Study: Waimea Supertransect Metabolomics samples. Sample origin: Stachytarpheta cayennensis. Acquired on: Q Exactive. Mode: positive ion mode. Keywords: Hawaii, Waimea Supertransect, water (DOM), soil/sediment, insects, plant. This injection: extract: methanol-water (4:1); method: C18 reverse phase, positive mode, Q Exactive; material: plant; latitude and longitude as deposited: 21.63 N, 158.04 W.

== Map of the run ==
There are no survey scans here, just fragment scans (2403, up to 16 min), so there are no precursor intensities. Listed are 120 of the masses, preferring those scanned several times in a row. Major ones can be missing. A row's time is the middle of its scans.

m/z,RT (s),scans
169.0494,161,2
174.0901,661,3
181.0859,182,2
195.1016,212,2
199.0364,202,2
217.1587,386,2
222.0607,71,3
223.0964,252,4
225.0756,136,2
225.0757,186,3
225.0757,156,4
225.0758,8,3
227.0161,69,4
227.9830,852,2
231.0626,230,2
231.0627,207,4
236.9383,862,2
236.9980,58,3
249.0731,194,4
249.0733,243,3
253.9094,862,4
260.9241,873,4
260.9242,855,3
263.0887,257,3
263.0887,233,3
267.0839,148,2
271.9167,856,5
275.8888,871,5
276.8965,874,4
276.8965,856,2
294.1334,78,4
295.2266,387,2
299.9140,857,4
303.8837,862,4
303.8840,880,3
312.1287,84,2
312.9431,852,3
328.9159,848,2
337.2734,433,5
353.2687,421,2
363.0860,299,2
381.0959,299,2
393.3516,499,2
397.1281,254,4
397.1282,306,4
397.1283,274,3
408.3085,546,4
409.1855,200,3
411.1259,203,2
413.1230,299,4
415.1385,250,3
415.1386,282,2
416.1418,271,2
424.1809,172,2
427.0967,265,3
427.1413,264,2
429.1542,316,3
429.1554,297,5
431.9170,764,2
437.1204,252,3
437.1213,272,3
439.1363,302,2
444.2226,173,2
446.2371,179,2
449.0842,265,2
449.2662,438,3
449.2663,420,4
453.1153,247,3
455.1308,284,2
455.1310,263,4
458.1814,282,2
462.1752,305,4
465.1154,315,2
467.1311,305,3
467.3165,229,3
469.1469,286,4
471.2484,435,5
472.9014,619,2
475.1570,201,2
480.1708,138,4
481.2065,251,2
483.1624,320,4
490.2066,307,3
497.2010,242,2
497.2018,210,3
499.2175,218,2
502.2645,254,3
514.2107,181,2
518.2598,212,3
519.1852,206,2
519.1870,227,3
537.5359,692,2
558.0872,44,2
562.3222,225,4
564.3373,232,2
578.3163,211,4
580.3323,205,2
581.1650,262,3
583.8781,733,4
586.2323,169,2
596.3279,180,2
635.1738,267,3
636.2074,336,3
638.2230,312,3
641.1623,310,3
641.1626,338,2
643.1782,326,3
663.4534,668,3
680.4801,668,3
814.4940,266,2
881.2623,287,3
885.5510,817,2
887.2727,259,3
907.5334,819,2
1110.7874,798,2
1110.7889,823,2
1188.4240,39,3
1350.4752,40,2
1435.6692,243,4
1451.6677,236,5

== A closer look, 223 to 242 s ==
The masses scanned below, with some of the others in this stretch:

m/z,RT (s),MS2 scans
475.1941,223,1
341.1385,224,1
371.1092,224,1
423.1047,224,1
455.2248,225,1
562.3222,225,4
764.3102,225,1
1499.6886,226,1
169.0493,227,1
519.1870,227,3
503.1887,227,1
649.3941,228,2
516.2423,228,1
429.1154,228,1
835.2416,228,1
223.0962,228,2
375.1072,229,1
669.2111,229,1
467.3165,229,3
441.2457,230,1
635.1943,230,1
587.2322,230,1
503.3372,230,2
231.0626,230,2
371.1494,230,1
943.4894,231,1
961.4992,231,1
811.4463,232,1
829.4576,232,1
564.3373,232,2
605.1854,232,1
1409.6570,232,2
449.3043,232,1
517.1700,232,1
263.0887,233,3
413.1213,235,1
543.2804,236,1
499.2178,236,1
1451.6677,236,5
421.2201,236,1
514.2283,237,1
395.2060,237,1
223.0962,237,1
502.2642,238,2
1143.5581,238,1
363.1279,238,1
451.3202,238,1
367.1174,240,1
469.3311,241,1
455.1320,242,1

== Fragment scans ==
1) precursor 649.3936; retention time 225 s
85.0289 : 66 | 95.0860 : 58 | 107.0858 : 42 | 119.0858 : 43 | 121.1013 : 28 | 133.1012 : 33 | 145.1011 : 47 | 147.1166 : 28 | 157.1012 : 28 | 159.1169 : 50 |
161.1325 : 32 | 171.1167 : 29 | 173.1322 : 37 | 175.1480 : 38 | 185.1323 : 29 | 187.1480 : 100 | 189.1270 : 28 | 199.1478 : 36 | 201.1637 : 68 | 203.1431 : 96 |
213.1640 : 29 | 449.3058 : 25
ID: Ion C36H57O10+, likely [M+H]+ of C36H56O10; structure open. Estimated probability 0.91.
Peak formulas, by exact mass: 213.1640 = C16H21+; 203.1431 = C14H19O+; 201.1637 = C15H21+; 199.1478 = C15H19+; 189.1270 = C13H17O+; 187.1480 = C14H19+; 185.1323 = C14H17+; 175.1480 = C13H19+; 173.1322 = C13H17+; 171.1167 = C13H15+; 161.1325 = C12H17+; 159.1169 = C12H15+; 157.1012 = C12H13+; 147.1166 = C11H15+; 145.1011 = C11H13+; 133.1012 = C10H13+; 121.1013 = C9H13+; 119.0858 = C9H11+; 107.0858 = C8H11+; 95.0860 = C7H11+; 85.0289 = C4H5O2+

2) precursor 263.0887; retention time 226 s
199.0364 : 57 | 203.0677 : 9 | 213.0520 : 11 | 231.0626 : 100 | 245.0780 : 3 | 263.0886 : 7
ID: Tentative composition C12H16NaO5+. Possibly formed in the source. Estimated probability 0.88.
Peak formulas, by exact mass: 263.0886 = precursor; 231.0626 = C11H12NaO4+ (loss of CH4O); 203.0677 = C10H12NaO3+ (loss of C2H4O2)

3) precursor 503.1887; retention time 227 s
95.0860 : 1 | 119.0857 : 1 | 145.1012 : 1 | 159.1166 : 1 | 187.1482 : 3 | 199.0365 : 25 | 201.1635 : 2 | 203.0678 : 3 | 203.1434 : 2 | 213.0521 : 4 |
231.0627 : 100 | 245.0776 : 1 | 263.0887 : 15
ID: Tentative composition C24H32NaO10+. Estimated probability 0.80.
Peak formulas, by exact mass: 263.0887 = C12H16NaO5+; 231.0627 = C11H12NaO4+; 213.0521 = C11H10NaO3+; 199.0365 = C10H8NaO3+

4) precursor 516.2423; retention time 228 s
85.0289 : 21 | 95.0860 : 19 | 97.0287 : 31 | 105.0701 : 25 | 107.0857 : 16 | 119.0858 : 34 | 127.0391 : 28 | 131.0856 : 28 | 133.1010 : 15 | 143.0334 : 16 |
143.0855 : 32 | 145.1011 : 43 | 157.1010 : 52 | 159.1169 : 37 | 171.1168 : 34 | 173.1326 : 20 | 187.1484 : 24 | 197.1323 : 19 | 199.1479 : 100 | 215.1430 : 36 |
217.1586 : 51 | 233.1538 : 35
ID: Ion C24H38NO11+, likely [M+NH4]+ of C24H34O11; structure open. Estimated probability 0.99. Likely class: Prenol lipids.
Peak formulas, by exact mass: 233.1538 = C15H21O2+; 217.1586 = C15H21O+; 215.1430 = C15H19O+; 199.1479 = C15H19+; 197.1323 = C15H17+; 187.1484 = C14H19+; 173.1326 = C13H17+; 171.1168 = C13H15+; 159.1169 = C12H15+; 157.1010 = C12H13+; 145.1011 = C11H13+; 143.0855 = C11H11+; 143.0334 = C6H7O4+; 133.1010 = C10H13+; 131.0856 = C10H11+; 127.0391 = C6H7O3+; 119.0858 = C9H11+; 107.0857 = C8H11+; 105.0701 = C8H9+; 97.0287 = C5H5O2+; 95.0860 = C7H11+; 85.0289 = C4H5O2+

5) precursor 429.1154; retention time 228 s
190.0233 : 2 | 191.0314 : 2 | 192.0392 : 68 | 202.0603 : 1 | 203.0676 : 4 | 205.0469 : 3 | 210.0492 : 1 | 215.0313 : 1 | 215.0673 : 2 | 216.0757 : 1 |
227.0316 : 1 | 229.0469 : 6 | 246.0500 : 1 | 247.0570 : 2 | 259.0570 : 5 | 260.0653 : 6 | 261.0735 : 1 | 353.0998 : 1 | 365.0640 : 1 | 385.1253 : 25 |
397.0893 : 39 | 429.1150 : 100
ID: Ion C20H22NaO9+, likely [M+Na]+ of C20H22O9; structure open. Estimated probability 0.94.
Peak formulas, by exact mass: 429.1150 = precursor; 397.0893 = C19H18NaO8+ (loss of CH4O); 385.1253 = C19H22NaO7+ (loss of CO2); 229.0469 = C11H10NaO4+; 205.0469 = C9H10NaO4+; 203.0676 = C10H12NaO3+; 192.0392 = C8H9NaO4+•

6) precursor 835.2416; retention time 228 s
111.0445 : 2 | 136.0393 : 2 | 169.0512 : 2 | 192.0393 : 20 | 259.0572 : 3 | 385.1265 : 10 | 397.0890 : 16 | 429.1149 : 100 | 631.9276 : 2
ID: Elutes with scan 5, and the two masses fit one molecule, C20H22O9, as [M+Na]+ there and [2M+Na]+ here. So this ion is probably C40H44NaO18+.

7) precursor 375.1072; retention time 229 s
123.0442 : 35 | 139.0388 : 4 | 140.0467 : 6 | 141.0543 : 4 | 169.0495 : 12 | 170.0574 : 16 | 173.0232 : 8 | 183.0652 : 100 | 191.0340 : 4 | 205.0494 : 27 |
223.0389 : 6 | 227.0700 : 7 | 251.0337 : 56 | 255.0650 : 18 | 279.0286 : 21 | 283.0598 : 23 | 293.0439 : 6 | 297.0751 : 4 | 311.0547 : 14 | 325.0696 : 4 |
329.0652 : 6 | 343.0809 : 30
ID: Ion C19H19O8+, likely [M+H]+ of C19H18O8; structure open. Estimated probability 0.77.
Peak formulas, by exact mass: 343.0809 = C18H15O7+ (loss of CH4O); 329.0652 = C17H13O7+ (loss of C2H6O); 311.0547 = C17H11O6+; 283.0598 = C16H11O5+ (loss of C3H8O3); 255.0650 = C15H11O4+ (loss of C4H8O4); 227.0700 = C14H11O3+ (loss of C5H8O5); 205.0494 = C11H9O4+ (loss of C8H10O4); 191.0340 = C10H7O4+ (loss of C9H12O4); 183.0652 = C9H11O4+ (loss of C10H8O4); 170.0574 = C8H10O4+•; 169.0495 = C8H9O4+; 139.0388 = C7H7O3+; 123.0442 = C7H7O2+

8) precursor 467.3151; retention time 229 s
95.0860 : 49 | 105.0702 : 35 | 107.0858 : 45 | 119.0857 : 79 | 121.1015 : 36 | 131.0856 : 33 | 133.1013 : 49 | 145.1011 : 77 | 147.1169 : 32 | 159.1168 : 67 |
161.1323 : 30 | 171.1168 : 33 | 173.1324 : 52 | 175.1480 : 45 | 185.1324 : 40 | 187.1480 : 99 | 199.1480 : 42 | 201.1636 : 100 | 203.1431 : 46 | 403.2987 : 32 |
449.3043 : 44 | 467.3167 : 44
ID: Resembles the [M+H-H2O]+ spectrum of Asiatic Acid (CC1CCC2(C(=O)O)CCC3(C)C(=CCC4C5(C)CC(O)C(O)C(C)(CO)C5CCC43C)C2C1C, m/z 471.3469); the precursor differs by -H4. 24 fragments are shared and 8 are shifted. That gives C30H43O4+. The formula is firmer than the structure.
Peak formulas, by exact mass: 467.3167 = precursor; 201.1636 = C15H21+; 199.1480 = C15H19+; 187.1480 = C14H19+; 185.1324 = C14H17+; 175.1480 = C13H19+; 173.1324 = C13H17+; 171.1168 = C13H15+; 161.1323 = C12H17+; 159.1168 = C12H15+; 147.1169 = C11H15+; 145.1011 = C11H13+; 133.1013 = C10H13+; 131.0856 = C10H11+; 121.1015 = C9H13+; 119.0857 = C9H11+; 107.0858 = C8H11+; 105.0702 = C8H9+; 95.0860 = C7H11+

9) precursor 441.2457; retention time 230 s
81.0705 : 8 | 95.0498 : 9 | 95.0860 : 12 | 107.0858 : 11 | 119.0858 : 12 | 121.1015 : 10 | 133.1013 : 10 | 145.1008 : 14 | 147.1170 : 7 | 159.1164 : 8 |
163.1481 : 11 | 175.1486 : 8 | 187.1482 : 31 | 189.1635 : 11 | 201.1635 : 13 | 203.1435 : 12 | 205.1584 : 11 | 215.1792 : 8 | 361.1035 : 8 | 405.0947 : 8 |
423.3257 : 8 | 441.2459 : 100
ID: Ion C21H38NaO8+, likely [M+Na]+ of C21H38O8; structure open. A better scan would help confirm this. Estimated probability 0.86.
Peak formulas, by exact mass: 441.2459 = precursor; 215.1792 = C16H23+; 205.1584 = C14H21O+; 203.1435 = C14H19O+; 201.1635 = C15H21+; 189.1635 = C14H21+; 187.1482 = C14H19+; 175.1486 = C13H19+; 163.1481 = C12H19+; 159.1164 = C12H15+; 147.1170 = C11H15+; 145.1008 = C11H13+; 133.1013 = C10H13+; 121.1015 = C9H13+; 119.0858 = C9H11+; 107.0858 = C8H11+; 95.0860 = C7H11+; 95.0498 = C6H7O+; 81.0705 = C6H9+

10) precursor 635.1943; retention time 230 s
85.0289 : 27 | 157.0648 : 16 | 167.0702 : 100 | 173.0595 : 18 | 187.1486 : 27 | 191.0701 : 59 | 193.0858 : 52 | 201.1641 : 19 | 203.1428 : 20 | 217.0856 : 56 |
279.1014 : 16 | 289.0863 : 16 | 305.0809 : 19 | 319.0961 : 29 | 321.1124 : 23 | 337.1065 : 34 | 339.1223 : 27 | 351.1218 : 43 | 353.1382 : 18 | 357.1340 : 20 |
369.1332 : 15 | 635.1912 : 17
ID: Tentative composition C30H35O15+. Estimated probability 0.56.
Chance of each structure for C30H34O15 [M+H]+: 13% COc1cc(C2Oc3c(OC)cc(C=CC=O)cc3C2COC2OC(COC(=O)CC(=O)O)C(O)C(O)C2O)cc(OC)c1O (in silico); 87% other
Peak formulas, by exact mass: 635.1912 = precursor; 369.1332 = C21H21O6+; 357.1340 = C20H21O6+; 353.1382 = C21H21O5+; 339.1223 = C20H19O5+; 321.1124 = C20H17O4+; 319.0961 = C20H15O4+; 305.0809 = C19H13O4+; 289.0863 = C19H13O3+; 279.1014 = C18H15O3+; 217.0856 = C13H13O3+; 203.1428 = C14H19O+; 201.1641 = C15H21+; 193.0858 = C11H13O3+; 191.0701 = C11H11O3+; 187.1486 = C14H19+; 173.0595 = C11H9O2+; 167.0702 = C9H11O3+; 157.0648 = C11H9O+; 85.0289 = C4H5O2+

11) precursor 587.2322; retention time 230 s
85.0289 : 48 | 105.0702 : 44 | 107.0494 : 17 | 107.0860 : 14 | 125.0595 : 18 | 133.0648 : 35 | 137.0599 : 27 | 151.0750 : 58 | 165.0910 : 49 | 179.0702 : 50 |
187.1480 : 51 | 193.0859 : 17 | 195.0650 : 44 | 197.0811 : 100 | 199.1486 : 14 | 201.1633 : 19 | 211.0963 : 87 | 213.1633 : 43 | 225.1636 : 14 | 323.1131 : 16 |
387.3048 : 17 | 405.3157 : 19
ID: By mass alone: 125.0595 C7H9O2+, 107.0860 C8H11+, 107.0494 C7H7O+, 105.0702 C8H9+, 85.0289 C4H5O2+. Formula: undetermined. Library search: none.

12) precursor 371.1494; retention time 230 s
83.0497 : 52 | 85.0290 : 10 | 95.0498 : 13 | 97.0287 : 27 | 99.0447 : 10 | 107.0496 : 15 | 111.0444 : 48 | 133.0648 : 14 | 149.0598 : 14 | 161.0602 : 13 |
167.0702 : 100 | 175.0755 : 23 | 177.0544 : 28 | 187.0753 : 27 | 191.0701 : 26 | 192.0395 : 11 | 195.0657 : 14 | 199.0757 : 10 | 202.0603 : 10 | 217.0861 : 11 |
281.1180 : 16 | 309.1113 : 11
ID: Candidate ion formulas, none certain: C21H23O6+ 0.59. Under C21H23O6+: fragment formulas: 281.1180 C18H17O3+, 217.0861 C13H13O3+, 199.0757 C13H11O2+, 195.0657 C10H11O4+, 191.0701 C11H11O3+, 187.0753 C12H11O2+, 177.0544 C10H9O3+, 175.0755 C11H11O2+, 167.0702 C9H11O3+, 161.0602 C10H9O2+, 149.0598 C9H9O2+, 133.0648 C9H9O+, 111.0444 C6H7O2+, 107.0496 C7H7O+, 99.0447 C5H7O2+, 97.0287 C5H5O2+, 95.0498 C6H7O+, 85.0290 C4H5O2+, 83.0497 C5H7O+. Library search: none.

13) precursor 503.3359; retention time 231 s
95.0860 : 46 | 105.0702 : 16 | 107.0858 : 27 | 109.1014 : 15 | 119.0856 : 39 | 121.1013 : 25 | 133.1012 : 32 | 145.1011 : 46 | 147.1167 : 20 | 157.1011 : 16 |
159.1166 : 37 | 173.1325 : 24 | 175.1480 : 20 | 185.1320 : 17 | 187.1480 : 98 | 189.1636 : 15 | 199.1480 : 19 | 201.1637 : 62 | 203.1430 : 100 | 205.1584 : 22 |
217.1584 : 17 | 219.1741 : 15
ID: Ion C30H47O6+, likely [M+H]+ of C30H46O6; structure open. Estimated probability 0.95.
Peak formulas, by exact mass: 219.1741 = C15H23O+; 217.1584 = C15H21O+; 205.1584 = C14H21O+; 203.1430 = C14H19O+; 201.1637 = C15H21+; 199.1480 = C15H19+; 189.1636 = C14H21+; 187.1480 = C14H19+; 185.1320 = C14H17+; 175.1480 = C13H19+; 173.1325 = C13H17+; 159.1166 = C12H15+; 157.1011 = C12H13+; 147.1167 = C11H15+; 145.1011 = C11H13+; 133.1012 = C10H13+; 121.1013 = C9H13+; 119.0856 = C9H11+; 109.1014 = C8H13+; 107.0858 = C8H11+; 105.0702 = C8H9+; 95.0860 = C7H11+

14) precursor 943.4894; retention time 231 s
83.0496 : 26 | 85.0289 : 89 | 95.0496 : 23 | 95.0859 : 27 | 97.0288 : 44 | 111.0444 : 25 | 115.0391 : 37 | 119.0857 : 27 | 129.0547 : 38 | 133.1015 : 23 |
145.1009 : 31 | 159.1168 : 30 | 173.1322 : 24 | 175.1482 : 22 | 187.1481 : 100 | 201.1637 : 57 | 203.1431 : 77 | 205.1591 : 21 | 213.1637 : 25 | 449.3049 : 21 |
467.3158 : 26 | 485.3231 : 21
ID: Composition C47H75O19+; not identified further. Estimated probability 0.99. Likely class: Prenol lipids.
Peak formulas, by exact mass: 467.3158 = C30H43O4+; 449.3049 = C30H41O3+; 213.1637 = C16H21+; 205.1591 = C14H21O+; 203.1431 = C14H19O+; 201.1637 = C15H21+; 187.1481 = C14H19+; 175.1482 = C13H19+; 173.1322 = C13H17+; 159.1168 = C12H15+; 145.1009 = C11H13+; 133.1015 = C10H13+; 129.0547 = C6H9O3+; 119.0857 = C9H11+; 115.0391 = C5H7O3+; 111.0444 = C6H7O2+; 97.0288 = C5H5O2+; 95.0859 = C7H11+; 95.0496 = C6H7O+; 85.0289 = C4H5O2+; 83.0496 = C5H7O+

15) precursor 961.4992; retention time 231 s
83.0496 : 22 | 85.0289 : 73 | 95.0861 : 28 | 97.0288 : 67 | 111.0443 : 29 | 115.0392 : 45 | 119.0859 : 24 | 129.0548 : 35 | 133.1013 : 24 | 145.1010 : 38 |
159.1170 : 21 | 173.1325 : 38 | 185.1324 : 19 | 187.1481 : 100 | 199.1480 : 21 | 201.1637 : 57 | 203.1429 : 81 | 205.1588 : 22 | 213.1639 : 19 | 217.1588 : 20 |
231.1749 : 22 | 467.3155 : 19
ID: [M+H]+ of C47H76O20; a weak lead is CC1OC(OC2C(OC(=O)C34CCC(C)(C)CC3C3=CCC5C6(C)CC(O)C(OC7OC(CO)C(O)C(O)C7O)C(C)(CO)C6C(O)CC5(C)C3(C)CC4O)OCC(O)C2O)C(O)C(O)C1O or something close to it. Estimated probability 0.51. Likely class: Prenol lipids.
Peak formulas, by exact mass: 467.3155 = C30H43O4+; 231.1749 = C16H23O+; 217.1588 = C15H21O+; 213.1639 = C16H21+; 205.1588 = C14H21O+; 203.1429 = C14H19O+; 201.1637 = C15H21+; 199.1480 = C15H19+; 187.1481 = C14H19+; 185.1324 = C14H17+; 173.1325 = C13H17+; 159.1170 = C12H15+; 145.1010 = C11H13+; 133.1013 = C10H13+; 129.0548 = C6H9O3+; 119.0859 = C9H11+; 115.0392 = C5H7O3+; 111.0443 = C6H7O2+; 97.0288 = C5H5O2+; 95.0861 = C7H11+; 85.0289 = C4H5O2+; 83.0496 = C5H7O+

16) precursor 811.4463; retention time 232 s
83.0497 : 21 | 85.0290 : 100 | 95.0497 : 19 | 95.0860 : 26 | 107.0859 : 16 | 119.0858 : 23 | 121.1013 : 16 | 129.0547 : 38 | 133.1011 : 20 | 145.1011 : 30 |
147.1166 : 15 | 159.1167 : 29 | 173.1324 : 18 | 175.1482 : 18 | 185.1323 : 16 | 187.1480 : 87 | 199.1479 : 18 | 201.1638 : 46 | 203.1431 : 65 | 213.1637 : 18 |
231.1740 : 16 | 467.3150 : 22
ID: Ion C42H67O15+, likely [M+H]+ of C42H66O15; structure open. Estimated probability 0.89. Likely class: Prenol lipids.
Peak formulas, by exact mass: 467.3150 = C30H43O4+; 231.1740 = C16H23O+; 213.1637 = C16H21+; 203.1431 = C14H19O+; 201.1638 = C15H21+; 199.1479 = C15H19+; 187.1480 = C14H19+; 185.1323 = C14H17+; 175.1482 = C13H19+; 173.1324 = C13H17+; 159.1167 = C12H15+; 147.1166 = C11H15+; 145.1011 = C11H13+; 133.1011 = C10H13+; 129.0547 = C6H9O3+; 121.1013 = C9H13+; 119.0858 = C9H11+; 107.0859 = C8H11+; 95.0860 = C7H11+; 95.0497 = C6H7O+; 85.0290 = C4H5O2+; 83.0497 = C5H7O+

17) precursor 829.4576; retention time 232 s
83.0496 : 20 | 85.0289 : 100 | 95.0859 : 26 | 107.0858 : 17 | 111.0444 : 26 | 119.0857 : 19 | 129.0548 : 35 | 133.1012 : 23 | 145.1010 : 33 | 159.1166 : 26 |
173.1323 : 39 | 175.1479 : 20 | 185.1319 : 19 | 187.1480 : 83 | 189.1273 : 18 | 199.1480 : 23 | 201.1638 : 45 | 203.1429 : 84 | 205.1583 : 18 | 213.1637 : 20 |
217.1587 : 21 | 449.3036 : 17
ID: Ion C42H69O16+, likely [M+H]+ of C42H68O16; structure open. Estimated probability 0.99. Likely class: Prenol lipids.
Peak formulas, by exact mass: 217.1587 = C15H21O+; 213.1637 = C16H21+; 205.1583 = C14H21O+; 203.1429 = C14H19O+; 201.1638 = C15H21+; 199.1480 = C15H19+; 189.1273 = C13H17O+; 187.1480 = C14H19+; 185.1319 = C14H17+; 175.1479 = C13H19+; 173.1323 = C13H17+; 159.1166 = C12H15+; 145.1010 = C11H13+; 133.1012 = C10H13+; 129.0548 = C6H9O3+; 119.0857 = C9H11+; 111.0444 = C6H7O2+; 107.0858 = C8H11+; 95.0859 = C7H11+; 85.0289 = C4H5O2+; 83.0496 = C5H7O+

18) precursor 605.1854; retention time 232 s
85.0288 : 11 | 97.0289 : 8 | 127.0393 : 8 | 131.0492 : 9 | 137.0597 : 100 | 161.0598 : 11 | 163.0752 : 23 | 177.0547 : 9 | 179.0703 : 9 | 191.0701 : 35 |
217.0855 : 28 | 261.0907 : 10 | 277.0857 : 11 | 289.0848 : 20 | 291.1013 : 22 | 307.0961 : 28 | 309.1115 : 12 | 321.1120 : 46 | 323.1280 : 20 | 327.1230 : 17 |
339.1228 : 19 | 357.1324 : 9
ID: Ion C29H33O14+, likely [M+H]+ of C29H32O14; structure open. Estimated probability 0.82.
Peak formulas, by exact mass: 339.1228 = C20H19O5+; 327.1230 = C19H19O5+; 323.1280 = C20H19O4+; 321.1120 = C20H17O4+; 307.0961 = C19H15O4+; 291.1013 = C19H15O3+; 277.0857 = C18H13O3+; 261.0907 = C18H13O2+; 217.0855 = C13H13O3+; 191.0701 = C11H11O3+; 179.0703 = C10H11O3+; 177.0547 = C10H9O3+; 163.0752 = C10H11O2+; 161.0598 = C10H9O2+; 137.0597 = C8H9O2+; 131.0492 = C9H7O+; 127.0393 = C6H7O3+; 97.0289 = C5H5O2+; 85.0288 = C4H5O2+

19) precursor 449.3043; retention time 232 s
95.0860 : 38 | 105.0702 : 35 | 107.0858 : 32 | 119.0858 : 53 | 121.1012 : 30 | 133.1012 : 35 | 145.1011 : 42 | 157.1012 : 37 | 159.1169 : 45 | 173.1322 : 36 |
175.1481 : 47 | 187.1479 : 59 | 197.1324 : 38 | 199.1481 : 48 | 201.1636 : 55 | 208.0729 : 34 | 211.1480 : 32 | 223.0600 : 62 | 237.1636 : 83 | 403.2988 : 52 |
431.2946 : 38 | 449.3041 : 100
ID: Composition C30H41O3+; not identified further. Estimated probability 1.00. Likely class: Prenol lipids.
Peak formulas, by exact mass: 449.3041 = precursor; 431.2946 = C30H39O2+ (loss of H2O); 237.1636 = C18H21+; 211.1480 = C16H19+; 201.1636 = C15H21+; 199.1481 = C15H19+; 197.1324 = C15H17+; 187.1479 = C14H19+; 175.1481 = C13H19+; 173.1322 = C13H17+; 159.1169 = C12H15+; 157.1012 = C12H13+; 145.1011 = C11H13+; 133.1012 = C10H13+; 121.1012 = C9H13+; 119.0858 = C9H11+; 107.0858 = C8H11+; 105.0702 = C8H9+; 95.0860 = C7H11+

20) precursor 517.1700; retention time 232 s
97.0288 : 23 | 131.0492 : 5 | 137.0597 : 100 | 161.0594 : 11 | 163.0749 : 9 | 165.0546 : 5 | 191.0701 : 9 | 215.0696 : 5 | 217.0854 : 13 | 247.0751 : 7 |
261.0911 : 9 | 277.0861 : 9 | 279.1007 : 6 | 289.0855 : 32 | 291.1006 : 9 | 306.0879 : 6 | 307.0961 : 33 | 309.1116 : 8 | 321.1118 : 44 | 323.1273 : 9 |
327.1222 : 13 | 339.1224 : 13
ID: Composition C26H29O11+; not identified further. Estimated probability 0.94.
Peak formulas, by exact mass: 339.1224 = C20H19O5+ (loss of C6H10O6); 327.1222 = C19H19O5+ (loss of C7H10O6); 323.1273 = C20H19O4+ (loss of C6H10O7); 321.1118 = C20H17O4+ (loss of C6H12O7); 307.0961 = C19H15O4+; 289.0855 = C19H13O3+; 277.0861 = C18H13O3+; 261.0911 = C18H13O2+; 247.0751 = C17H11O2+; 217.0854 = C13H13O3+; 191.0701 = C11H11O3+; 165.0546 = C9H9O3+; 163.0749 = C10H11O2+; 161.0594 = C10H9O2+; 137.0597 = C8H9O2+; 131.0492 = C9H7O+; 97.0288 = C5H5O2+

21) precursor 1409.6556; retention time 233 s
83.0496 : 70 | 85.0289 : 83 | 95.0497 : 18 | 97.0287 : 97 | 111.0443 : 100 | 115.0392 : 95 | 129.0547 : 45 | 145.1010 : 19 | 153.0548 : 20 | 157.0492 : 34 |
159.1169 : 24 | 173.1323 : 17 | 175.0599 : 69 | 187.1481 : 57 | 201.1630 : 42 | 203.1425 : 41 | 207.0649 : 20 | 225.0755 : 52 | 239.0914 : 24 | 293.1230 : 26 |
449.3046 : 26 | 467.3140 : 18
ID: By mass alone: 173.1323 C13H17+, 159.1169 C12H15+, 153.0548 C8H9O3+, 145.1010 C11H13+, 129.0547 C6H9O3+, 115.0392 C5H7O3+, 111.0443 C6H7O2+, 97.0287 C5H5O2+, 95.0497 C6H7O+, 85.0289 C4H5O2+, 83.0496 C5H7O+. Formula: undetermined. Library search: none.

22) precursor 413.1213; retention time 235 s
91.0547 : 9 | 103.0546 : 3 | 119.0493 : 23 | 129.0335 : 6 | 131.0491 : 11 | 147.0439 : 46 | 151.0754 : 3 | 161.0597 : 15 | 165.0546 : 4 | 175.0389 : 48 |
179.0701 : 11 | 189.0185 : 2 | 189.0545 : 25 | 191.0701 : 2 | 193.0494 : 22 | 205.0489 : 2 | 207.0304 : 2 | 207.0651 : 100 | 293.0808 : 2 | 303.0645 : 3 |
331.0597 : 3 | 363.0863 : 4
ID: Composition C22H21O8+; not identified further. Estimated probability 0.98.
Peak formulas, by exact mass: 363.0863 = C21H15O6+; 207.0651 = C11H11O4+; 193.0494 = C10H9O4+; 189.0545 = C11H9O3+; 179.0701 = C10H11O3+; 175.0389 = C10H7O3+; 165.0546 = C9H9O3+; 161.0597 = C10H9O2+; 147.0439 = C9H7O2+; 131.0491 = C9H7O+; 129.0335 = C9H5O+; 119.0493 = C8H7O+; 91.0547 = C7H7+

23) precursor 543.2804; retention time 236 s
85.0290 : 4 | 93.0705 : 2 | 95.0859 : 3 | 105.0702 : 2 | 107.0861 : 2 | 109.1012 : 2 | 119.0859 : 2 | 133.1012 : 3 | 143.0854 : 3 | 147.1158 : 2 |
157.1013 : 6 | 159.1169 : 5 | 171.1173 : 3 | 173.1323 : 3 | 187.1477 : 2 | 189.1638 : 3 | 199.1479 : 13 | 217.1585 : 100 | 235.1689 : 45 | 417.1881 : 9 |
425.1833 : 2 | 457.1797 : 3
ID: Composition C27H43O11+; not identified further. Estimated probability 1.00. Likely class: Prenol lipids.
Peak formulas, by exact mass: 235.1689 = C15H23O2+; 217.1585 = C15H21O+; 199.1479 = C15H19+; 159.1169 = C12H15+; 157.1013 = C12H13+

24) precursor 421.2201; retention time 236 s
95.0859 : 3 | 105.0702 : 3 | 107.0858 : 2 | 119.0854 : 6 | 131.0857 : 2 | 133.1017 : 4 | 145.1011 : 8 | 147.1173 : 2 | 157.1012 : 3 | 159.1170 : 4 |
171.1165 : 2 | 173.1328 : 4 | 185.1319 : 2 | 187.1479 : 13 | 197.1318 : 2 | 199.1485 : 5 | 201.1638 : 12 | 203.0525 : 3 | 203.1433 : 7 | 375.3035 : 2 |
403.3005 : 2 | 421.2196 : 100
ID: Tentative composition C21H34NaO7+. Another ion of the same compound would help confirm this. Estimated probability 0.61.
Peak formulas, by exact mass: 421.2196 = precursor; 203.1433 = C14H19O+; 203.0525 = C6H12NaO6+; 201.1638 = C15H21+; 199.1485 = C15H19+; 197.1318 = C15H17+; 187.1479 = C14H19+; 185.1319 = C14H17+; 173.1328 = C13H17+; 171.1165 = C13H15+; 159.1170 = C12H15+; 157.1012 = C12H13+; 147.1173 = C11H15+; 145.1011 = C11H13+; 133.1017 = C10H13+; 131.0857 = C10H11+; 119.0854 = C9H11+; 107.0858 = C8H11+; 105.0702 = C8H9+; 95.0859 = C7H11+

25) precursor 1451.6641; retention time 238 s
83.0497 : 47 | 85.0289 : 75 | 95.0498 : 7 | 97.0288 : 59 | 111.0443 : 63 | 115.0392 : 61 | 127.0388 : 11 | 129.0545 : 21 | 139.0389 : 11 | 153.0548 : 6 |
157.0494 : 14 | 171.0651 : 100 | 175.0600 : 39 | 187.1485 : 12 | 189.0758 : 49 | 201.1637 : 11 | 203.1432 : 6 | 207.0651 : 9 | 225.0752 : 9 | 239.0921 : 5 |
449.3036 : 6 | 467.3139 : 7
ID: By mass alone: 153.0548 C8H9O3+, 139.0389 C7H7O3+, 129.0545 C6H9O3+, 127.0388 C6H7O3+, 115.0392 C5H7O3+, 111.0443 C6H7O2+, 97.0288 C5H5O2+, 95.0498 C6H7O+, 85.0289 C4H5O2+, 83.0497 C5H7O+. Formula: undetermined. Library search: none.

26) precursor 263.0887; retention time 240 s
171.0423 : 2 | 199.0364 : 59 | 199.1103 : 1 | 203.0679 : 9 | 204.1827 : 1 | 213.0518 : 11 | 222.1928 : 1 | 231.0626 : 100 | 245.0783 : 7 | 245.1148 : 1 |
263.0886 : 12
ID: Tentative composition C12H16NaO5+. Possibly formed in the source. Estimated probability 0.87.
Peak formulas, by exact mass: 263.0886 = precursor; 245.0783 = C12H14NaO4+ (loss of H2O); 231.0626 = C11H12NaO4+ (loss of CH4O); 203.0679 = C10H12NaO3+ (loss of C2H4O2)

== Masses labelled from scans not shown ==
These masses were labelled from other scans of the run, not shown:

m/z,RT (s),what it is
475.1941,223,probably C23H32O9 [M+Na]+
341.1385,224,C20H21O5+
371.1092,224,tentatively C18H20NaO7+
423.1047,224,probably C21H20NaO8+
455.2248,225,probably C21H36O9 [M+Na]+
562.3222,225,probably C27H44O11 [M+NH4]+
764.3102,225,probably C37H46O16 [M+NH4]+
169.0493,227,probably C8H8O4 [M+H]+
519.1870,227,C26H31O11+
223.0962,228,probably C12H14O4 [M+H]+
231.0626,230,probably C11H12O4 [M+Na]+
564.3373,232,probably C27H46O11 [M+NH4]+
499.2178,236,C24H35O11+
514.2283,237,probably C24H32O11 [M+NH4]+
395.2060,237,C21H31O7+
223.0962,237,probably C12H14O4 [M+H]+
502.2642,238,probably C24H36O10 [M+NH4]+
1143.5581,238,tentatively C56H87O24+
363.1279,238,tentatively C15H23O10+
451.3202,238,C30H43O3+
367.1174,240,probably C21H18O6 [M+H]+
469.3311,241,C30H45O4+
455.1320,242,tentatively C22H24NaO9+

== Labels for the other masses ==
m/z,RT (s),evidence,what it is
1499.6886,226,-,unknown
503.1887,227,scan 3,tentatively C24H32NaO10+
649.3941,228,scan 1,probably C36H56O10 [M+H]+
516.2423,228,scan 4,probably C24H34O11 [M+NH4]+
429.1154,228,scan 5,probably C20H22O9 [M+Na]+
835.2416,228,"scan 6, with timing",probably [2M+Na]+ of the molecule that gives 429.1154 (C20H22O9)
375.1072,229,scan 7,probably C19H18O8 [M+H]+
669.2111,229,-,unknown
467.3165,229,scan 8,C30H43O4+
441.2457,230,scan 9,probably C21H38O8 [M+Na]+
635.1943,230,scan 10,tentatively C30H35O15+
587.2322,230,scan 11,unknown
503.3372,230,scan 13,probably C30H46O6 [M+H]+
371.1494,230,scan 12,unknown
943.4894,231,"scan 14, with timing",probably [M+H-H2O]+ of the molecule that gives 961.4992 (C47H76O20)
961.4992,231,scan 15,"tentatively CC1OC(OC2C(OC(=O)C34CCC(C)(C)CC3C3=CCC5C6(C)CC(O)C(OC7OC(CO)C(O)C(O)C7O)C(C)(CO)C6C(O)CC5(C)C3(C)CC4O)OCC(O)C2O)C(O)C(O)C1O or an isomer, C47H76O20 [M+H]+"
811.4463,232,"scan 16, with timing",probably [M+H-H2O]+ of the molecule that gives 829.4576 (C42H68O16)
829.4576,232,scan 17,probably C42H68O16 [M+H]+
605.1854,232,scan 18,probably C29H32O14 [M+H]+
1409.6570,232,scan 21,unknown
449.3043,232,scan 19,C30H41O3+
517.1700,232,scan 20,C26H29O11+
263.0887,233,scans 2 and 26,tentatively C12H16NaO5+
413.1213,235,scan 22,C22H21O8+
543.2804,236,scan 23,C27H43O11+
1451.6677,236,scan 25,unknown
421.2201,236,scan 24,tentatively C21H34NaO7+

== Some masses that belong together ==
- At 228 s, 2 masses probably come from one molecule, C20H22O9: 429.1154 [M+Na]+ and 835.2416 [2M+Na]+.
- At 231 s, 2 masses probably come from one molecule, tentatively CC1OC(OC2C(OC(=O)C34CCC(C)(C)CC3C3=CCC5C6(C)CC(O)C(OC7OC(CO)C(O)C(O)C7O)C(C)(CO)C6C(O)CC5(C)C3(C)CC4O)OCC(O)C2O)C(O)C(O)C1O or an isomer (C47H76O20): 961.4992 [M+H]+ and 943.4894 [M+H-H2O]+.
- At 232 s, 2 masses probably come from one molecule, C42H68O16: 829.4576 [M+H]+ and 811.4463 [M+H-H2O]+.